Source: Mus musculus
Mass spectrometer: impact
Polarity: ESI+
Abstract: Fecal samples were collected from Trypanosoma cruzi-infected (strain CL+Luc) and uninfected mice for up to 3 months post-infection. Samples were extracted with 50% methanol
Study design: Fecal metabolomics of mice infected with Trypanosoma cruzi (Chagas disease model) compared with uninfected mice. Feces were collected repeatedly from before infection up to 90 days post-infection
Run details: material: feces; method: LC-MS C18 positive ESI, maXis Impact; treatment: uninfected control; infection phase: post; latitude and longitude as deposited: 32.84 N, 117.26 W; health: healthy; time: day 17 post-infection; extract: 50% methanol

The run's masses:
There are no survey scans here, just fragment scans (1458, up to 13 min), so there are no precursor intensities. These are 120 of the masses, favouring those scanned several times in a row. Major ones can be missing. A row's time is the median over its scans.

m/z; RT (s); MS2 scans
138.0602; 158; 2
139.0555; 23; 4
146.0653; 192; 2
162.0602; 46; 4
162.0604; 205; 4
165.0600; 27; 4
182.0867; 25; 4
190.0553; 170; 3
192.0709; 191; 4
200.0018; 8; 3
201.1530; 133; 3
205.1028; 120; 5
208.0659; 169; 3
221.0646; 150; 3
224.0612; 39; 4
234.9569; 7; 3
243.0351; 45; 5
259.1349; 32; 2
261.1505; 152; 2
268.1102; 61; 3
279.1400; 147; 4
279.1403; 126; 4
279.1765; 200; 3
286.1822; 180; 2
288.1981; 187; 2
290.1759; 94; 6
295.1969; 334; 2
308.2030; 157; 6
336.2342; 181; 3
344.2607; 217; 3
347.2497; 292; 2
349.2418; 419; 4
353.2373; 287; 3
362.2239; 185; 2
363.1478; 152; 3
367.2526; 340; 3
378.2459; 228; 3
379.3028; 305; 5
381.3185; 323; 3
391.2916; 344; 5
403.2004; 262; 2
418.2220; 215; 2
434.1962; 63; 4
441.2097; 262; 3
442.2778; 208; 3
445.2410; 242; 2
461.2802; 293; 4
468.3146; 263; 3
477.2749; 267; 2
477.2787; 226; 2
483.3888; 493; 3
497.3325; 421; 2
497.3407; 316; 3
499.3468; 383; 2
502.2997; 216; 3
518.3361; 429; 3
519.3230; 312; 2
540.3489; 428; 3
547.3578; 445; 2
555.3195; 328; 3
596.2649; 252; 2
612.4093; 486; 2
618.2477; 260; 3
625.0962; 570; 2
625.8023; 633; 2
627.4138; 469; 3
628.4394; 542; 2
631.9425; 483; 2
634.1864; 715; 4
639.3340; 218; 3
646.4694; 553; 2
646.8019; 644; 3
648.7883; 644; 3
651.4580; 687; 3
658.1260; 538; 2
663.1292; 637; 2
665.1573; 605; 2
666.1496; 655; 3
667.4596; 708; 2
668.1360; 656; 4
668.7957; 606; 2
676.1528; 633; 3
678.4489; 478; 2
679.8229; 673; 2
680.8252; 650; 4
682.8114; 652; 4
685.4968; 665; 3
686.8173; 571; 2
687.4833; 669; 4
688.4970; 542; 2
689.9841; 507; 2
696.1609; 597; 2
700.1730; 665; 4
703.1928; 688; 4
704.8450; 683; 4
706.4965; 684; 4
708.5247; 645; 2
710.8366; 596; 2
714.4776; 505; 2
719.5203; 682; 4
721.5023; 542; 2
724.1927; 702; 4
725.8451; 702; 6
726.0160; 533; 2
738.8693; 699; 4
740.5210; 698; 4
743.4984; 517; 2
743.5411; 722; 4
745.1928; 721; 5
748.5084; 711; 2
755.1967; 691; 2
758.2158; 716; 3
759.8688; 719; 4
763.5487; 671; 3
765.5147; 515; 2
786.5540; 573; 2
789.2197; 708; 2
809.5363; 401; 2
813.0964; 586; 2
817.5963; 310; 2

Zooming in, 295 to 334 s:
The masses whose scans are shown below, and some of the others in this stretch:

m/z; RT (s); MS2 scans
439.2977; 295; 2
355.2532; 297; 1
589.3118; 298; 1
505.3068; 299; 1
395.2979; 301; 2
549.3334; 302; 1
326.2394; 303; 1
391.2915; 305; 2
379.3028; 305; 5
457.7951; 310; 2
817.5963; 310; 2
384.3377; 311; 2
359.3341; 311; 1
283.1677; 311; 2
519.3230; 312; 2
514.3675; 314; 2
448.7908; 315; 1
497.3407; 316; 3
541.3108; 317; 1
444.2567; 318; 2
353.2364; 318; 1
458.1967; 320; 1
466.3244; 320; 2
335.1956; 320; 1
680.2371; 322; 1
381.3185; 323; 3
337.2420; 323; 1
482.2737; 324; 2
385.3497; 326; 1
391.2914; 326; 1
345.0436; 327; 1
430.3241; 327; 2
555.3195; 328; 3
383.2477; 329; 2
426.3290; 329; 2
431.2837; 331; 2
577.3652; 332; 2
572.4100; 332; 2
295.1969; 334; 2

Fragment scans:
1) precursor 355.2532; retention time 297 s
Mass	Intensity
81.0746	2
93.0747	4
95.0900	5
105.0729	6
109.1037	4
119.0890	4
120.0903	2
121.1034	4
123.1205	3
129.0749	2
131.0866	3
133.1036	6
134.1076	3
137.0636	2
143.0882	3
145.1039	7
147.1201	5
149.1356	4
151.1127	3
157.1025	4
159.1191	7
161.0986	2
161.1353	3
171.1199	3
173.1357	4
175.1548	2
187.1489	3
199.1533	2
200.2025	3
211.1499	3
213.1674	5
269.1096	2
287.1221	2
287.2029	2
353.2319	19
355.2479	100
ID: Tentative composition C20H35O5+. This scan alone may not settle the call.

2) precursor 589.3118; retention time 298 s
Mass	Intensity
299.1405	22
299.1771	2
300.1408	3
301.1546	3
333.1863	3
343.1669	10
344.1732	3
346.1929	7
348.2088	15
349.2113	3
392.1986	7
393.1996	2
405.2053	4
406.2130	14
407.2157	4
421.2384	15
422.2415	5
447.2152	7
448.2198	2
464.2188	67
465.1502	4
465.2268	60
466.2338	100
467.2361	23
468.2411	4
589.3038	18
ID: Formula candidates: C26H45N4O11+ 0.14.

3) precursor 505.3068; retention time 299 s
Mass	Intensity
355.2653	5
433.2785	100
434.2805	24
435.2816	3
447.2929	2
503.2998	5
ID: Formula candidates: C23H45N4O6S+ 0.09.

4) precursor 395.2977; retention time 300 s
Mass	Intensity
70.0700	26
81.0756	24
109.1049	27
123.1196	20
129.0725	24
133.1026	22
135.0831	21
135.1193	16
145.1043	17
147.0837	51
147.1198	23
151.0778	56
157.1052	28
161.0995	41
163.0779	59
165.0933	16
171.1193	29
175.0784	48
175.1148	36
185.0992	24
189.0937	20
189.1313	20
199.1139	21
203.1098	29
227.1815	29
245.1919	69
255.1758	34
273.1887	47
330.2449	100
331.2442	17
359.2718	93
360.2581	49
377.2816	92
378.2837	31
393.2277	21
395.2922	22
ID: Low-mass fragments fit 133.1026 C10H13+.

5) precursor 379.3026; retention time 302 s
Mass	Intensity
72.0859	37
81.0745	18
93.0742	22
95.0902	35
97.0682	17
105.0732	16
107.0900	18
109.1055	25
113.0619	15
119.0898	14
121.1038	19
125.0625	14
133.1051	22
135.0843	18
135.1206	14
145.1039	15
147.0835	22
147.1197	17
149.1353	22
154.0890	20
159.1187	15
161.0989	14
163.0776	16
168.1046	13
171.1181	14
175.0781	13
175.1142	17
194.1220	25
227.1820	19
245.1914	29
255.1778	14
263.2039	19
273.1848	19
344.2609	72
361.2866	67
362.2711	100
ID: Low-mass fragments fit 171.1181 C13H15+, 159.1187 C12H15+, 113.0619 C6H9O2+.

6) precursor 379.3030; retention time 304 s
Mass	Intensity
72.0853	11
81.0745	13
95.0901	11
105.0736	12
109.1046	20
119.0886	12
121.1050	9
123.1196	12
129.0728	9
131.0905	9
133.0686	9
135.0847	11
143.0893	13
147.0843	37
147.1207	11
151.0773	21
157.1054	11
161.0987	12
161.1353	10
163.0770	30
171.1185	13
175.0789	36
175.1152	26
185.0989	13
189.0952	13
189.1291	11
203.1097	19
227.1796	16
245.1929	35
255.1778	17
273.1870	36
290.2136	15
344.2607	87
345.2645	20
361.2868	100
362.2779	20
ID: Precursor loses NH3 to 362.2779. Low-mass fragments fit 171.1185 C13H15+.

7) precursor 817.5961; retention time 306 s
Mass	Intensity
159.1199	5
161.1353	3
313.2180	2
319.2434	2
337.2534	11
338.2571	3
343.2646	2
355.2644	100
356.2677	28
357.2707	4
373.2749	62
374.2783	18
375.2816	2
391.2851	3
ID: Composition C48H81O10+; not identified further. Confidence 1.00.
Peak assignments:
m/z 337.2534 C24H33O+
m/z 355.2644 C24H35O2+
m/z 373.2749 C24H37O3+

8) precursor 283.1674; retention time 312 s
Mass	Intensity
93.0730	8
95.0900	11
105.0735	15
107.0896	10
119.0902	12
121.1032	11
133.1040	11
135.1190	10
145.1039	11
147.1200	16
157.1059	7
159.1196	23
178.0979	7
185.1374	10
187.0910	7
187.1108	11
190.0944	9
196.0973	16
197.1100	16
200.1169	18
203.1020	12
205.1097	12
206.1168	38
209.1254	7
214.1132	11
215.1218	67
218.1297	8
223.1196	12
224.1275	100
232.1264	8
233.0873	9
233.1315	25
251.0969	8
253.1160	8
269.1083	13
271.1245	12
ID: Low-mass fragments fit 135.1190 C10H15+, 121.1032 C9H13+.

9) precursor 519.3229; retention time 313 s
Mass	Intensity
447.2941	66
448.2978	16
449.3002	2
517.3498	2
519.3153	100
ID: C24H48NaO10+; most likely C24H48O10 as [M+Na]+. No structure assigned. Confidence 0.85. Likely class: Carboxylic acids and derivatives.
Structure candidates for C24H48O10 [M+Na]+, most likely first:
22% CC(O)COC(C)COC(C)COC(C)COC(C)COC(C)COC(C)COCCC(=O)O
4% CC(O)COC(C)COC(C)COC(C)COC(C)COC(C)COC(C)COC(C)C(=O)O (in silico)
3% CCCCCCCOCCOCCOCCOCCOCCOCCOCCOCCC(=O)O
3% CC(CO)OCC(C)OCC(C)OCC(C)OCC(C)OCC(C)OCC(C)OCCC(=O)O (in silico)
68% something else

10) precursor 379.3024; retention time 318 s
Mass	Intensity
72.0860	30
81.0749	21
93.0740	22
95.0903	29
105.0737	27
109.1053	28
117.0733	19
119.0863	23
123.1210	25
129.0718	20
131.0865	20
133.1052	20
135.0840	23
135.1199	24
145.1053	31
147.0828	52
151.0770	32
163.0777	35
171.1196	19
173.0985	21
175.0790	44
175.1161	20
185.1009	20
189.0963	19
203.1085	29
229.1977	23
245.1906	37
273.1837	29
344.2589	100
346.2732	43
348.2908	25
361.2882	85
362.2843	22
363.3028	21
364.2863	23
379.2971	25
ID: Low-mass fragments fit 131.0865 C10H11+, 119.0863 C9H11+.

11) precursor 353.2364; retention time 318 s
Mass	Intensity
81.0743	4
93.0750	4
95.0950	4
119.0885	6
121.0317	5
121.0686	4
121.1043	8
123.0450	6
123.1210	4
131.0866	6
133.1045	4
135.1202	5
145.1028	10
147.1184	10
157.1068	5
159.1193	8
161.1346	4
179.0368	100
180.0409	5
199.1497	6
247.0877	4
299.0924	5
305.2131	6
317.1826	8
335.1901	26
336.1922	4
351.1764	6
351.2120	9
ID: Tentative composition C20H33O5+. This scan alone may not settle the call. Much of the strong signal is not assigned to this ion.

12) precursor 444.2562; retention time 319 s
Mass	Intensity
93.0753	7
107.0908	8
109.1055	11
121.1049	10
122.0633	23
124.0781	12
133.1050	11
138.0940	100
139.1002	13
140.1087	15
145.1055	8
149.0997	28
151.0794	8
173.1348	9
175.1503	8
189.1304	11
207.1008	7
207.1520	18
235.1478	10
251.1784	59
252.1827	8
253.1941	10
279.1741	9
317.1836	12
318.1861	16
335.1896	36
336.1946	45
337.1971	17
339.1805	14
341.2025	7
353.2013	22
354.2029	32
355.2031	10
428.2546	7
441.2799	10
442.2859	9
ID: Unassigned.

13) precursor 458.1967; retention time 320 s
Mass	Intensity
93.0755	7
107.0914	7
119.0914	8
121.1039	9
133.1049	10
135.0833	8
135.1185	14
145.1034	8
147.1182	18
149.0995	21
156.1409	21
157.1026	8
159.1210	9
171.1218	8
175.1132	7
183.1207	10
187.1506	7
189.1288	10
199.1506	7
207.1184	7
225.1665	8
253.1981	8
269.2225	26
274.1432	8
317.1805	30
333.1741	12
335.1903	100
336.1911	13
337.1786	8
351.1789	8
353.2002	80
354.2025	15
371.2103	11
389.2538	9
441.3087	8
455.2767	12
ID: Low-mass fragments fit 157.1026 C12H13+, 147.1182 C11H15+, 135.1185 C10H15+.

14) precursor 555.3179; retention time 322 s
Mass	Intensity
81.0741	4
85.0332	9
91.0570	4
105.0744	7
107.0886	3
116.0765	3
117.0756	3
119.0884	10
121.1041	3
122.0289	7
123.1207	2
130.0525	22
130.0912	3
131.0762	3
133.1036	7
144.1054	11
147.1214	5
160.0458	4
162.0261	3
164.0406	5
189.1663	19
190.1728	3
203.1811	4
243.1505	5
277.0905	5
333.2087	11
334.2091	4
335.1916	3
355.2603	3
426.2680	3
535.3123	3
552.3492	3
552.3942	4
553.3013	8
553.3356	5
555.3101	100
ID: Precursor loses HF to 535.3123.

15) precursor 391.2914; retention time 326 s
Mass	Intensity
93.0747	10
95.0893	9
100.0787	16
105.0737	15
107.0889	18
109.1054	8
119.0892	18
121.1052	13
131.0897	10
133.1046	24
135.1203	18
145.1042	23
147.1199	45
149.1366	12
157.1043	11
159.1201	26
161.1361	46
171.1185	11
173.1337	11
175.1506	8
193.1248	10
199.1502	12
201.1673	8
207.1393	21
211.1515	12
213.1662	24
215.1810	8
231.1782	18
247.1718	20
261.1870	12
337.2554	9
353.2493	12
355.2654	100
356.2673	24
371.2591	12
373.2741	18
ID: Low-mass fragments fit 173.1337 C13H17+, 171.1185 C13H15+.

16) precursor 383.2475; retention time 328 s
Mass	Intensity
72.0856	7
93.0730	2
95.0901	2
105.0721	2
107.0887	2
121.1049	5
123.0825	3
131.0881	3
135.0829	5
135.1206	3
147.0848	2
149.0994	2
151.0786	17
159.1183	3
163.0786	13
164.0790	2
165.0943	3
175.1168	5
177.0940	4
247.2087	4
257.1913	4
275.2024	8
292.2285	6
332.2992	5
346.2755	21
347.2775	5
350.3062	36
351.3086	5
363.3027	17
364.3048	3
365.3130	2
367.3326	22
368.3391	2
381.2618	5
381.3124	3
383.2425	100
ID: Tentative composition C21H35O6+. This spectrum alone may not be enough to confirm it. Much of the strong signal is not assigned to this ion.

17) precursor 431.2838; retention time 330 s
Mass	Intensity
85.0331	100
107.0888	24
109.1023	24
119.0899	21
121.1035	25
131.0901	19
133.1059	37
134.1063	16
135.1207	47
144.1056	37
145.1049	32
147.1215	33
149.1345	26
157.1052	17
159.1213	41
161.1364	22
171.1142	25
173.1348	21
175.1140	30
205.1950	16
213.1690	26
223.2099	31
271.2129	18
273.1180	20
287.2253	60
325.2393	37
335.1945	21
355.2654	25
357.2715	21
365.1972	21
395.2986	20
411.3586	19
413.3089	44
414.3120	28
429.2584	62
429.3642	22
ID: Low-mass fragments fit 149.1345 C11H17+, 109.1023 C8H13+.

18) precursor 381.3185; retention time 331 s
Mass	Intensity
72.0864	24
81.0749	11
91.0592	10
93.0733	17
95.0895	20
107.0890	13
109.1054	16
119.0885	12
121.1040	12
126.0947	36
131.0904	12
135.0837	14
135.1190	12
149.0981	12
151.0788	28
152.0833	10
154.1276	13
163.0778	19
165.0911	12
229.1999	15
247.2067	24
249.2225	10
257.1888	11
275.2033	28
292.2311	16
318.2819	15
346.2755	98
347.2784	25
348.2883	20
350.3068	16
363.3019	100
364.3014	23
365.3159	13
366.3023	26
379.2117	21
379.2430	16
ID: Low-mass fragments fit 135.1190 C10H15+.

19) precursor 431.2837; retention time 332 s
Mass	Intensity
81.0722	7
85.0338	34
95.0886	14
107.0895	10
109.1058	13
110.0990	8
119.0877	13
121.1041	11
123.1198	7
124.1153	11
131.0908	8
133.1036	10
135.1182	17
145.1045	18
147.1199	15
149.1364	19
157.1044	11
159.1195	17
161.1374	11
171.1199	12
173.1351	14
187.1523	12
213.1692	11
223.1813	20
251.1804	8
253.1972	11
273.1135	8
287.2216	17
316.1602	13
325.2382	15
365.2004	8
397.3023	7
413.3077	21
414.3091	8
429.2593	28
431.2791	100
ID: Low-mass fragments fit 135.1182 C10H15+.

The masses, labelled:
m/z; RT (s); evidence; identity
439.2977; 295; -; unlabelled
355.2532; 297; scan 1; tentatively C20H35O5+
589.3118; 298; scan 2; unlabelled
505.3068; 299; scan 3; unlabelled
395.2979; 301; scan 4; unlabelled
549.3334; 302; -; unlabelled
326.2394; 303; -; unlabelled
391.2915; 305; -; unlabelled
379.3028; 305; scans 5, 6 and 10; unlabelled
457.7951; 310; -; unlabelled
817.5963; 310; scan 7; C48H81O10+
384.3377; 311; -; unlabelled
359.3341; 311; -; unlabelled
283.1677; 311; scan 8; unlabelled
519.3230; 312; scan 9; probably C24H48O10 [M+Na]+
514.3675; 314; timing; probably [M+NH4]+ of the molecule that gives 519.3230 (C24H48O10)
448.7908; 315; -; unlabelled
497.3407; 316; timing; probably [M+H]+ of the molecule that gives 519.3230 (C24H48O10)
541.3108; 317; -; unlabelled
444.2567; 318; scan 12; unlabelled
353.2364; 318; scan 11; tentatively C20H33O5+ (the spectrum may be mixed)
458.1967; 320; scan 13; unlabelled
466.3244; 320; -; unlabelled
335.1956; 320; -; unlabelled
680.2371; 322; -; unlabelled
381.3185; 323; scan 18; unlabelled
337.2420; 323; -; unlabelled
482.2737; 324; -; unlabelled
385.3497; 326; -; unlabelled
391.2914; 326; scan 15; unlabelled
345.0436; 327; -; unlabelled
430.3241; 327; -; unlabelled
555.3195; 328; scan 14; unlabelled
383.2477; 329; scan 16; tentatively C21H35O6+ (the spectrum may be mixed)
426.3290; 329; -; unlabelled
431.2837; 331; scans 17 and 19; unlabelled
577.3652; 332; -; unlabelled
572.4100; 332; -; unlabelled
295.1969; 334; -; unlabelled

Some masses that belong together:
- At 312 s, 3 masses probably come from one molecule, C24H48O10: 519.3230 [M+Na]+, 497.3407 [M+H]+ and 514.3675 [M+NH4]+.